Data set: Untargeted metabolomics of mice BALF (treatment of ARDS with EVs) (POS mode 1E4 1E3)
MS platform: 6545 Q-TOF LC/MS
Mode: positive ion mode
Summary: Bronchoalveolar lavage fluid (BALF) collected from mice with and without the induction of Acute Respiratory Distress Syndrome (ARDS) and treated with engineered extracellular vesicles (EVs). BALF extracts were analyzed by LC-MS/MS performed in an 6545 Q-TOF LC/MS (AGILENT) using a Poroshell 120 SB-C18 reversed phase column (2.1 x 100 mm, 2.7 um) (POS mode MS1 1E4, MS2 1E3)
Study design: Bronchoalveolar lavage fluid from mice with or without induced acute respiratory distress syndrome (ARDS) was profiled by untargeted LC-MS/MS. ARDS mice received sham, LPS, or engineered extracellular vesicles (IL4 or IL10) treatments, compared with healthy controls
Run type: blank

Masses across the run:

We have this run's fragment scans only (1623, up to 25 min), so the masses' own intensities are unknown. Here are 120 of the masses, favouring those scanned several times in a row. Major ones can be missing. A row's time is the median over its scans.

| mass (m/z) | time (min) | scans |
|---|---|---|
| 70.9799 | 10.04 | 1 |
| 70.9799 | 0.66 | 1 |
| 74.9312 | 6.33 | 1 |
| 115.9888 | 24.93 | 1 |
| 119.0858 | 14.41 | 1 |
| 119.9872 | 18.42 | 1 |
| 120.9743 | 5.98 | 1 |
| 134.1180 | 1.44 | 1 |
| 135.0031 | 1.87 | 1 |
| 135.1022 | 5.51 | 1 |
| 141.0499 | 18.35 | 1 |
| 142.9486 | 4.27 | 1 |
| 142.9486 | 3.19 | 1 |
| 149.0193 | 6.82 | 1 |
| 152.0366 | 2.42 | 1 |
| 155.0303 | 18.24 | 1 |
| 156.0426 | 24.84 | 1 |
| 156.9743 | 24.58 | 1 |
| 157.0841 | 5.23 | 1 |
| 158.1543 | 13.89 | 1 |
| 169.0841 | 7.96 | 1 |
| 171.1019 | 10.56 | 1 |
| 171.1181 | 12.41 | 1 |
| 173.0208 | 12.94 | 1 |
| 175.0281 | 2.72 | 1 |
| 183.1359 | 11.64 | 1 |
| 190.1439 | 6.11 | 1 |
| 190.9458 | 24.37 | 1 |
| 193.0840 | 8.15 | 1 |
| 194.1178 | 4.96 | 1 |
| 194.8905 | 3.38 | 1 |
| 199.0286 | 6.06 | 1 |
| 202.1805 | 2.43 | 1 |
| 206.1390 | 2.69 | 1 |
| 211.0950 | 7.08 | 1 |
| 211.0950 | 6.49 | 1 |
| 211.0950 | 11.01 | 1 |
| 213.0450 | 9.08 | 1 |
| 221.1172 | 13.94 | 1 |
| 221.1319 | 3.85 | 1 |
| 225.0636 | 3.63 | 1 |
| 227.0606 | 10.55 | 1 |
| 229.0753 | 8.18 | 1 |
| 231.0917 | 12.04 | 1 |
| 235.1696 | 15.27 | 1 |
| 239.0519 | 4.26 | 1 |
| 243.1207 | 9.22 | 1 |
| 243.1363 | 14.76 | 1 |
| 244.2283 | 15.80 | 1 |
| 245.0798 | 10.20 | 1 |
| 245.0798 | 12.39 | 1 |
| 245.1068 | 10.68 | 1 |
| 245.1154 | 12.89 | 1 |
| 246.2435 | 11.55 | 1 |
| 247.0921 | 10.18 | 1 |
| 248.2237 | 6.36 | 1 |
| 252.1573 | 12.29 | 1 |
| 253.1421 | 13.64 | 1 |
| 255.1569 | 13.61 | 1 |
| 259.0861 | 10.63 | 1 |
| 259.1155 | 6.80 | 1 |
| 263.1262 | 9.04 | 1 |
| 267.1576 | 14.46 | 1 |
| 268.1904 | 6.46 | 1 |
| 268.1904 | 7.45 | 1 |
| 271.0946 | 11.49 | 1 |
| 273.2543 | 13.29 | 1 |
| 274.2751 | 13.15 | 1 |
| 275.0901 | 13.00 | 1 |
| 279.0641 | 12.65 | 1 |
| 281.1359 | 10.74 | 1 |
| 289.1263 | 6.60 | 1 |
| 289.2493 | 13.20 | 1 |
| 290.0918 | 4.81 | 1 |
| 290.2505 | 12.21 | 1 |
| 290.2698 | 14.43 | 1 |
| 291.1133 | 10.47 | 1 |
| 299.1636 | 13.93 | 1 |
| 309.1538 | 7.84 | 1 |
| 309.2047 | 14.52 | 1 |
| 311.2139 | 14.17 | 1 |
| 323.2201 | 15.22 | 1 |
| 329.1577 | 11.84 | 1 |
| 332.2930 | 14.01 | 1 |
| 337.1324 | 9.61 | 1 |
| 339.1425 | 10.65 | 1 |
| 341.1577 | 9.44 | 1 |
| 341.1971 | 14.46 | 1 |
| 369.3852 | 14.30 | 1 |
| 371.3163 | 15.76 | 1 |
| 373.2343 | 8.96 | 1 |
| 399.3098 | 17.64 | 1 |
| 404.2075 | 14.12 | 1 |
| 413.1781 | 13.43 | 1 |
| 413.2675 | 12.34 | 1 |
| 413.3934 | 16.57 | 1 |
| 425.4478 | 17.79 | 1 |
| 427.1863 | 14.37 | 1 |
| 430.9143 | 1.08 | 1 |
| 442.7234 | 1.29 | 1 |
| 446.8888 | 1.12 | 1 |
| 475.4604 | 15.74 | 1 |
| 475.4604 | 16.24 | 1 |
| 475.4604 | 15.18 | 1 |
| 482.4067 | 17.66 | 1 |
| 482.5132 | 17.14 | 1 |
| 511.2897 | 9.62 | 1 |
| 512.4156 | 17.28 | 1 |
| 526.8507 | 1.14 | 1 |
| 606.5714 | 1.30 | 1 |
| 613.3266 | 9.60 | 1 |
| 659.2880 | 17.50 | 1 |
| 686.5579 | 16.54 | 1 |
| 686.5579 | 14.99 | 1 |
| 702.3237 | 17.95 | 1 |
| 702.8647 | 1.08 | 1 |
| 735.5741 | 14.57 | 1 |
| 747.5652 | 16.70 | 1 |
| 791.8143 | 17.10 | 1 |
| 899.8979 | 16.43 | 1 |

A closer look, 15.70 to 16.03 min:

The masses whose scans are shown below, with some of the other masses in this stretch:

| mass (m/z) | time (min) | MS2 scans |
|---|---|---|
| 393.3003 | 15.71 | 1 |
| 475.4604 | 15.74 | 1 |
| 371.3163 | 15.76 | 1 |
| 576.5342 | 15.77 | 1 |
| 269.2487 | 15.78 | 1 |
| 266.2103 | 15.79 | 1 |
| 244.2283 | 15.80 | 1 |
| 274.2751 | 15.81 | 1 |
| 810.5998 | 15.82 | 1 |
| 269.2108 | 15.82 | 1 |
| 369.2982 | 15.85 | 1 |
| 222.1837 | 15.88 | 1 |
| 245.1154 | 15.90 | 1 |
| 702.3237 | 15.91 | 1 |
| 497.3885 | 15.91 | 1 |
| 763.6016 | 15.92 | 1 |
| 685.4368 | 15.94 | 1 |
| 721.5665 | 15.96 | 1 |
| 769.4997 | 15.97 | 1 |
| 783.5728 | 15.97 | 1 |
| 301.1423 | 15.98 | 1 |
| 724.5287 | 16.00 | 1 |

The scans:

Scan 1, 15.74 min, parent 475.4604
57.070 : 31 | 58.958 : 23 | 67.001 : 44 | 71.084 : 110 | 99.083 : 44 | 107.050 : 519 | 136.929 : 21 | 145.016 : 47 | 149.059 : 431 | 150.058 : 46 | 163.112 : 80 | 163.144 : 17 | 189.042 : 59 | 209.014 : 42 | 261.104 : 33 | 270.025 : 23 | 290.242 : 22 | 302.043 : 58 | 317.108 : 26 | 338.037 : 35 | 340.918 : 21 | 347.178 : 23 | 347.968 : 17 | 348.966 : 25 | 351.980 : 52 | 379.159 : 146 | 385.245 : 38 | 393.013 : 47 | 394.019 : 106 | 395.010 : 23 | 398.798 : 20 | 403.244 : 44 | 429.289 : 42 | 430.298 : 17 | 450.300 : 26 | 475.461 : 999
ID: Best ion formula, uncertain: C29H60N2NaO+. Another ion of the same compound would help confirm this.

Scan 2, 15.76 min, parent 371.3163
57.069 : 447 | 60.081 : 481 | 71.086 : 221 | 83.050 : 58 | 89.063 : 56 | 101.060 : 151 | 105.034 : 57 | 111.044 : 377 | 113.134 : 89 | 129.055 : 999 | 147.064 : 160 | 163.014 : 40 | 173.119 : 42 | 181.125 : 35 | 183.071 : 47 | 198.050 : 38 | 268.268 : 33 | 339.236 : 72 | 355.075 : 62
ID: Likely Di(2-ethylhexyl) adipate, CCCCC(CC)COC(=O)CCCCC(=O)OCC(CC)CCCC (C22H42O4, [M+H]+).
Annotated peaks: m/z 57.069 C4H9+ (piece *CCCC); m/z 71.086 C5H11+; m/z 83.050 C5H7O+; m/z 101.060 C5H9O2+; m/z 105.034 C7H5O+; m/z 111.044 C6H7O2+; m/z 113.134 C8H17+ (piece *CC(CC)CCCC); m/z 129.055 C6H9O3+; m/z 147.064 C6H11O4+
Candidates for C22H42O4 [M+H]+, with the chance of each: Di(2-ethylhexyl) adipate, CCCCC(CC)COC(=O)CCCCC(=O)OCC(CC)CCCC 83%; none of these 17%

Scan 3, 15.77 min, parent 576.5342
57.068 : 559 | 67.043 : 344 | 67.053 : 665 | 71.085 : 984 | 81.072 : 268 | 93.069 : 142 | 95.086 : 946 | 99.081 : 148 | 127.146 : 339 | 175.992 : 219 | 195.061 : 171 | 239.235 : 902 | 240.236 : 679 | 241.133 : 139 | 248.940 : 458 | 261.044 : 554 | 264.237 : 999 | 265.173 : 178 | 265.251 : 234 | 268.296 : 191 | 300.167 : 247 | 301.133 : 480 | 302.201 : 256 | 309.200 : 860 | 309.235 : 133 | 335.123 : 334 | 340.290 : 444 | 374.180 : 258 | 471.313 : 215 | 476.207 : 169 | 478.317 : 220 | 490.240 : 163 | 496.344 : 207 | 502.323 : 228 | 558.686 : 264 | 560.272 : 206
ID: Unknown.

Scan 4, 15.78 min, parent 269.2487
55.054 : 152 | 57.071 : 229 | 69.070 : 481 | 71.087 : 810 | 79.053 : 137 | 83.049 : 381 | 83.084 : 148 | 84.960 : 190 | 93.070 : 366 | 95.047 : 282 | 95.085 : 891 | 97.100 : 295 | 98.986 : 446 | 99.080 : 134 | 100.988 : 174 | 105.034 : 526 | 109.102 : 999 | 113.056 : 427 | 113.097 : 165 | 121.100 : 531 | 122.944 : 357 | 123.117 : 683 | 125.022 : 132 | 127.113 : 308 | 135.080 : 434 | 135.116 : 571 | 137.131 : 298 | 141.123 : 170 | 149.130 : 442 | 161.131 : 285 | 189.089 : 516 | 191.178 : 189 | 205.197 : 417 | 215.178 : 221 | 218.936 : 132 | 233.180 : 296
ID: Ion C17H33O2+, likely [M+H]+ of C17H32O2; structure open.
Annotated peaks: m/z 55.054 C4H7+; m/z 57.071 C4H9+; m/z 69.070 C5H9+; m/z 71.087 C5H11+ (C12H22O2 lost); m/z 79.053 C6H7+; m/z 83.049 C5H7O+ (C12H26O lost); m/z 93.070 C7H9+; m/z 95.085 C7H11+ (C10H22O2 lost); m/z 97.100 C7H13+ (C10H20O2 lost); m/z 99.080 C6H11O+ (C11H22O lost); m/z 109.102 C8H13+ (C9H20O2 lost); m/z 113.097 C7H13O+ (C10H20O lost); m/z 121.100 C9H13+; m/z 123.117 C9H15+ (C8H18O2 lost); m/z 127.113 C8H15O+ (C9H18O lost); m/z 135.116 C10H15+; m/z 191.178 C14H23+; m/z 205.197 C15H25+

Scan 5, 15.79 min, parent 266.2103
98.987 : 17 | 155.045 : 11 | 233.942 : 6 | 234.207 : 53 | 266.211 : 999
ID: Composition C14H29NNaO2+; not identified further. Another ion of the same compound would help confirm this.

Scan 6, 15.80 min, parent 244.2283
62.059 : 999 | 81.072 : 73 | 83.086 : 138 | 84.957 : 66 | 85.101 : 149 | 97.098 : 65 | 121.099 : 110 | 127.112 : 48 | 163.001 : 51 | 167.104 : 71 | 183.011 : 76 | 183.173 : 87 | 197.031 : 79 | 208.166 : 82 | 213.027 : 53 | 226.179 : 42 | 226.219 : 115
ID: Lipid: NAE 12:0 (C14H29NO2, [M+H]+).
Annotated peaks: m/z 62.059 C2H8NO+ (C12H22O lost); m/z 83.086 C6H11+ (C8H19NO2 lost); m/z 85.101 C6H13+ (C8H17NO2 lost); m/z 127.112 C8H15O+ (C6H15NO lost); m/z 183.173 C12H23O+ (C2H7NO lost)

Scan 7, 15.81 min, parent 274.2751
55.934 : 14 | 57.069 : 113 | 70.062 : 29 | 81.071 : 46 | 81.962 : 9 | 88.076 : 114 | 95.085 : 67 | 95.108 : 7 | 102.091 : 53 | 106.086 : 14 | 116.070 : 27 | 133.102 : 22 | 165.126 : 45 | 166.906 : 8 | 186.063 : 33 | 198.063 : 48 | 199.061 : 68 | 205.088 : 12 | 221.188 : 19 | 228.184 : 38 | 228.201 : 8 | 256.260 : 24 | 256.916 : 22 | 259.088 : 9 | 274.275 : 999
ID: Ion C16H36NO2+, likely [M+H]+ of C16H35NO2; structure open.
Annotated peaks: m/z 57.069 C4H9+; m/z 81.071 C6H9+; m/z 88.076 C4H10NO+ (C12H26O lost); m/z 95.085 C7H11+; m/z 102.091 C5H12NO+ (C11H24O lost); m/z 106.086 C4H12NO2+ (C12H24 lost); m/z 274.275 precursor
Candidates, with the chance of each: Lauryldiethanolamine, CCCCCCCCCCCCN(CCO)CCO as [M+H]+ 43%; Palmitic acid, CCCCCCCCCCCCCCCC(=O)O as [M+NH4]+ 6%; none of these 51%

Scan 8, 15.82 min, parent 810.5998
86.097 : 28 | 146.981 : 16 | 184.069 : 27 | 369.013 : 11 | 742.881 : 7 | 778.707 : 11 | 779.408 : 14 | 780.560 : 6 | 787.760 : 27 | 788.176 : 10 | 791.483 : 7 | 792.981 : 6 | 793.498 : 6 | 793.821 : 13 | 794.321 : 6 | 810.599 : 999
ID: Ion C46H85NO8P+, likely [M+H]+ of C46H84NO8P; structure open.

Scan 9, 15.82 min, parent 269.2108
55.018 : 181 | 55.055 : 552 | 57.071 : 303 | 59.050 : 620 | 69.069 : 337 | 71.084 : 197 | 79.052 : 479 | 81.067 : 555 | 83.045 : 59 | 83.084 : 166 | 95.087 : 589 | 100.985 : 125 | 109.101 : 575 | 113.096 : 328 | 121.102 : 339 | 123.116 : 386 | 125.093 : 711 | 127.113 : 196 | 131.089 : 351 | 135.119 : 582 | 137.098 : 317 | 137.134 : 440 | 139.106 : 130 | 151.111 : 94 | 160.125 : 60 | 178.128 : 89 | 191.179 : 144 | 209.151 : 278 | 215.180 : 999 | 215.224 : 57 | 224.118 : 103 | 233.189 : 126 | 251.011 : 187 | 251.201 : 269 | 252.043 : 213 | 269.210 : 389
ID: Best ion formula, uncertain: C16H29O3+.
Annotated peaks: m/z 55.018 C3H3O+; m/z 55.055 C4H7+; m/z 57.071 C4H9+; m/z 59.050 C3H7O+; m/z 69.069 C5H9+; m/z 71.084 C5H11+ (C11H18O3 lost); m/z 95.087 C7H11+ (C9H18O3 lost); m/z 109.101 C8H13+ (C8H16O3 lost); m/z 113.096 C7H13O+ (C9H16O2 lost); m/z 121.102 C9H13+ (C7H16O3 lost); m/z 123.116 C9H15+ (C7H14O3 lost); m/z 137.134 C10H17+ (C6H12O3 lost); m/z 151.111 C10H15O+ (C6H14O2 lost); m/z 191.179 C14H23+ (C2H6O3 lost); m/z 215.180 C16H23+ (3 H2O lost); m/z 233.189 C16H25O+ (2 H2O lost); m/z 251.201 C16H27O2+ (H2O lost); m/z 269.210 precursor

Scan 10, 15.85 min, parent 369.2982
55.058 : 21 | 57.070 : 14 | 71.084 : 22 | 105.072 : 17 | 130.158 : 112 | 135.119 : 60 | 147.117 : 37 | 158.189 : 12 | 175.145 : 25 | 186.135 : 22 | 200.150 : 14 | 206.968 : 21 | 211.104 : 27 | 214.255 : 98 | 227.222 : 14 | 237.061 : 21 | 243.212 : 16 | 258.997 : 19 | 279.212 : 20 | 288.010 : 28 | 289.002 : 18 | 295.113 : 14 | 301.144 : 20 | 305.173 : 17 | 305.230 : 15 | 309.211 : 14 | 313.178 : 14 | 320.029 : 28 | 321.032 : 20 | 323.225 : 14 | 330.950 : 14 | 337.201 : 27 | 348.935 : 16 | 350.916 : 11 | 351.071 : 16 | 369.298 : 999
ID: Unassigned.

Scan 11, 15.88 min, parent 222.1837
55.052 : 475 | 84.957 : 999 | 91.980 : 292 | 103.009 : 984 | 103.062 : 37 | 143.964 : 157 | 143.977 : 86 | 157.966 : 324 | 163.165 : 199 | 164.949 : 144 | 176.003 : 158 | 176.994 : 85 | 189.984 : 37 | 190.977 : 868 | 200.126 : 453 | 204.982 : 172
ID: Composition C12H25NNaO+; not identified further. Another ion of the same compound would help confirm this. Much of the strong signal is not assigned to this ion.

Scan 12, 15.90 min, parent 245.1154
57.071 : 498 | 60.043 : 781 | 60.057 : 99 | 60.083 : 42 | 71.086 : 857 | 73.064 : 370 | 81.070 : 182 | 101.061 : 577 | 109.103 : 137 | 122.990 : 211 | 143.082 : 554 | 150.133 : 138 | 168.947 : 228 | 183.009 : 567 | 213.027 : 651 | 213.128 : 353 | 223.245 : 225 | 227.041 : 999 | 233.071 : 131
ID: Unassigned.

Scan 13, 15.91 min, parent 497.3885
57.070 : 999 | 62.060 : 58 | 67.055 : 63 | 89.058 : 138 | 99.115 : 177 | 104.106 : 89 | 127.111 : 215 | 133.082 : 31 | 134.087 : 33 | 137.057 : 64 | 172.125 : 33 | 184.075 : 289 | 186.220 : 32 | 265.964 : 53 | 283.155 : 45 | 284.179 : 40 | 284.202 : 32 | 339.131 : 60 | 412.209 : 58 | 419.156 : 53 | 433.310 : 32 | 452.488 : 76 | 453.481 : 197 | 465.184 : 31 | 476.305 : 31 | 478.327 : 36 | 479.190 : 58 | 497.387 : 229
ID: Unknown.

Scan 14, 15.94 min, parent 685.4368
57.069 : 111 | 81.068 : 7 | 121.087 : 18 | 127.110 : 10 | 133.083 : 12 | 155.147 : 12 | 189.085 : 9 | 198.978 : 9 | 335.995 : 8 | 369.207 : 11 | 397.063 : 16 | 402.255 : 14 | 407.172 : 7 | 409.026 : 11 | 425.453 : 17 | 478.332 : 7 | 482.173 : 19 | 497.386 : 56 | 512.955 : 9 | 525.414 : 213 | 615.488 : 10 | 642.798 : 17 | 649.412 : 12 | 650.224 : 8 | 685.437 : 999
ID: Likely Tris(2,4-di-tert-butylphenyl)phosphate, CC(C)(C)c1ccc(OP(=O)(Oc2ccc(C(C)(C)C)cc2C(C)(C)C)Oc2ccc(C(C)(C)C)cc2C(C)(C)C)c(C(C)(C)C)c1 (C42H63O4P, [M+Na]+). Another ion of the same compound would help confirm this.
Annotated peaks: m/z 57.069 C4H9+ (piece *C(C)(C)C); m/z 685.437 precursor

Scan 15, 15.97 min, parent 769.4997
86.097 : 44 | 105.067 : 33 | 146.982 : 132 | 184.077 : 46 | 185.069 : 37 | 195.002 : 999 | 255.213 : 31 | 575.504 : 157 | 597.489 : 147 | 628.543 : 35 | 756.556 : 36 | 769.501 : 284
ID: Best ion formula, uncertain: C40H75NaO10P+.
Annotated peaks: m/z 146.982 C2H5NaO4P+; m/z 195.002 C3H9NaO6P+; m/z 769.501 precursor

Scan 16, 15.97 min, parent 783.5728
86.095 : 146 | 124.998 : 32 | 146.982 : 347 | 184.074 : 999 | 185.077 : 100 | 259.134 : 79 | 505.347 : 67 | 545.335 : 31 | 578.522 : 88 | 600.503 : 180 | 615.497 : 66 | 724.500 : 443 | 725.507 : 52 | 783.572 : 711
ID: Precursor loses C3H9N to 724.500.

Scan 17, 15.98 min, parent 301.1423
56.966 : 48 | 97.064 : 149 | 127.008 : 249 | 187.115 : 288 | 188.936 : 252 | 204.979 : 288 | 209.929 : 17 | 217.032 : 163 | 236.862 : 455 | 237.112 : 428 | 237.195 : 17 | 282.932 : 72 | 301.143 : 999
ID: Best ion formula, uncertain: C16H22NaO4+. A better scan would help confirm this.

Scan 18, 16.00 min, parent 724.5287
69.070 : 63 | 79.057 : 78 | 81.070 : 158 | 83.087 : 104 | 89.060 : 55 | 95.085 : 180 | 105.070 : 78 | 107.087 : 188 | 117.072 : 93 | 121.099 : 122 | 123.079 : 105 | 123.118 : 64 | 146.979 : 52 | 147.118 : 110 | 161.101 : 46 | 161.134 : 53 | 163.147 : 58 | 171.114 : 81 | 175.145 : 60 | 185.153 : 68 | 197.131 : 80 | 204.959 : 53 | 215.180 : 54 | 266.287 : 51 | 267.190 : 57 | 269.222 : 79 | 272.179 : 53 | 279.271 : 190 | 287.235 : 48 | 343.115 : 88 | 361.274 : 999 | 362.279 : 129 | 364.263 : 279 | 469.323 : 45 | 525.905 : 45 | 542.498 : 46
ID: Composition C41H75NO7P+; not identified further. Class: Glycerophospholipids.
Annotated peaks: m/z 69.070 C5H9+; m/z 81.070 C6H9+; m/z 83.087 C6H11+; m/z 95.085 C7H11+; m/z 105.070 C8H9+; m/z 107.087 C8H11+; m/z 123.079 C8H11O+; m/z 123.118 C9H15+; m/z 147.118 C11H15+; m/z 161.134 C12H17+; m/z 163.147 C12H19+; m/z 185.153 C11H21O2+; m/z 215.180 C16H23+; m/z 266.287 C18H36N+; m/z 279.271 C19H35O+; m/z 287.235 C20H31O+; m/z 361.274 C23H37O3+

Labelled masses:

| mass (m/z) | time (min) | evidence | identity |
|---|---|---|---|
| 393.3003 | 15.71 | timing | probably [M+Na]+ of the molecule that gives 371.3163 (likely Di(2-ethylhexyl) adipate), usually a lab contaminant |
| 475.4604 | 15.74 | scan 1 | tentatively C29H60N2NaO+ |
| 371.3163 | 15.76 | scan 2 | likely Di(2-ethylhexyl) adipate, C22H42O4 [M+H]+, usually a lab contaminant |
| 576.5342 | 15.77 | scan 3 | unknown |
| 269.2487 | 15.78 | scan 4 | probably C17H32O2 [M+H]+ |
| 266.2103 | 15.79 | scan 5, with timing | probably [M+Na]+ of the molecule that gives 244.2283 (NAE 12:0) |
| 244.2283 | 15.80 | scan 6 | NAE 12:0, C14H29NO2 [M+H]+ |
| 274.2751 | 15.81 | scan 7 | probably C16H35NO2 [M+H]+ |
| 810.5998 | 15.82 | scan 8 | probably C46H84NO8P [M+H]+ |
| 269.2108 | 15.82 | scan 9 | tentatively C16H29O3+ |
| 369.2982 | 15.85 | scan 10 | unknown |
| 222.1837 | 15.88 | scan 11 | probably C12H25NNaO+ (the spectrum may be mixed) |
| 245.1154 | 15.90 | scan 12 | unknown |
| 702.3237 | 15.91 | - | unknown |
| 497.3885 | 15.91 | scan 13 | unknown |
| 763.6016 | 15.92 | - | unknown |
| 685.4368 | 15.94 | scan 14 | likely Tris(2,4-di-tert-butylphenyl)phosphate, C42H63O4P [M+Na]+, usually a lab contaminant |
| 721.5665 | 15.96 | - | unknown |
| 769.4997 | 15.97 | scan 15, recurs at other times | tentatively C40H75NaO10P+ (perhaps background, or a peak's tail) |
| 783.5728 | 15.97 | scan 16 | unknown |
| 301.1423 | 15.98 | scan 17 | tentatively C16H22NaO4+ |
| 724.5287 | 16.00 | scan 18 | C41H75NO7P+ |

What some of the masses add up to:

- At 15.76 min, 2 masses probably come from one molecule, likely Di(2-ethylhexyl) adipate (C22H42O4), usually a lab contaminant: 371.3163 [M+H]+ and 393.3003 [M+Na]+.
- At 15.80 min, 2 masses probably come from one molecule, NAE 12:0 (C14H29NO2): 244.2283 [M+H]+ and 266.2103 [M+Na]+.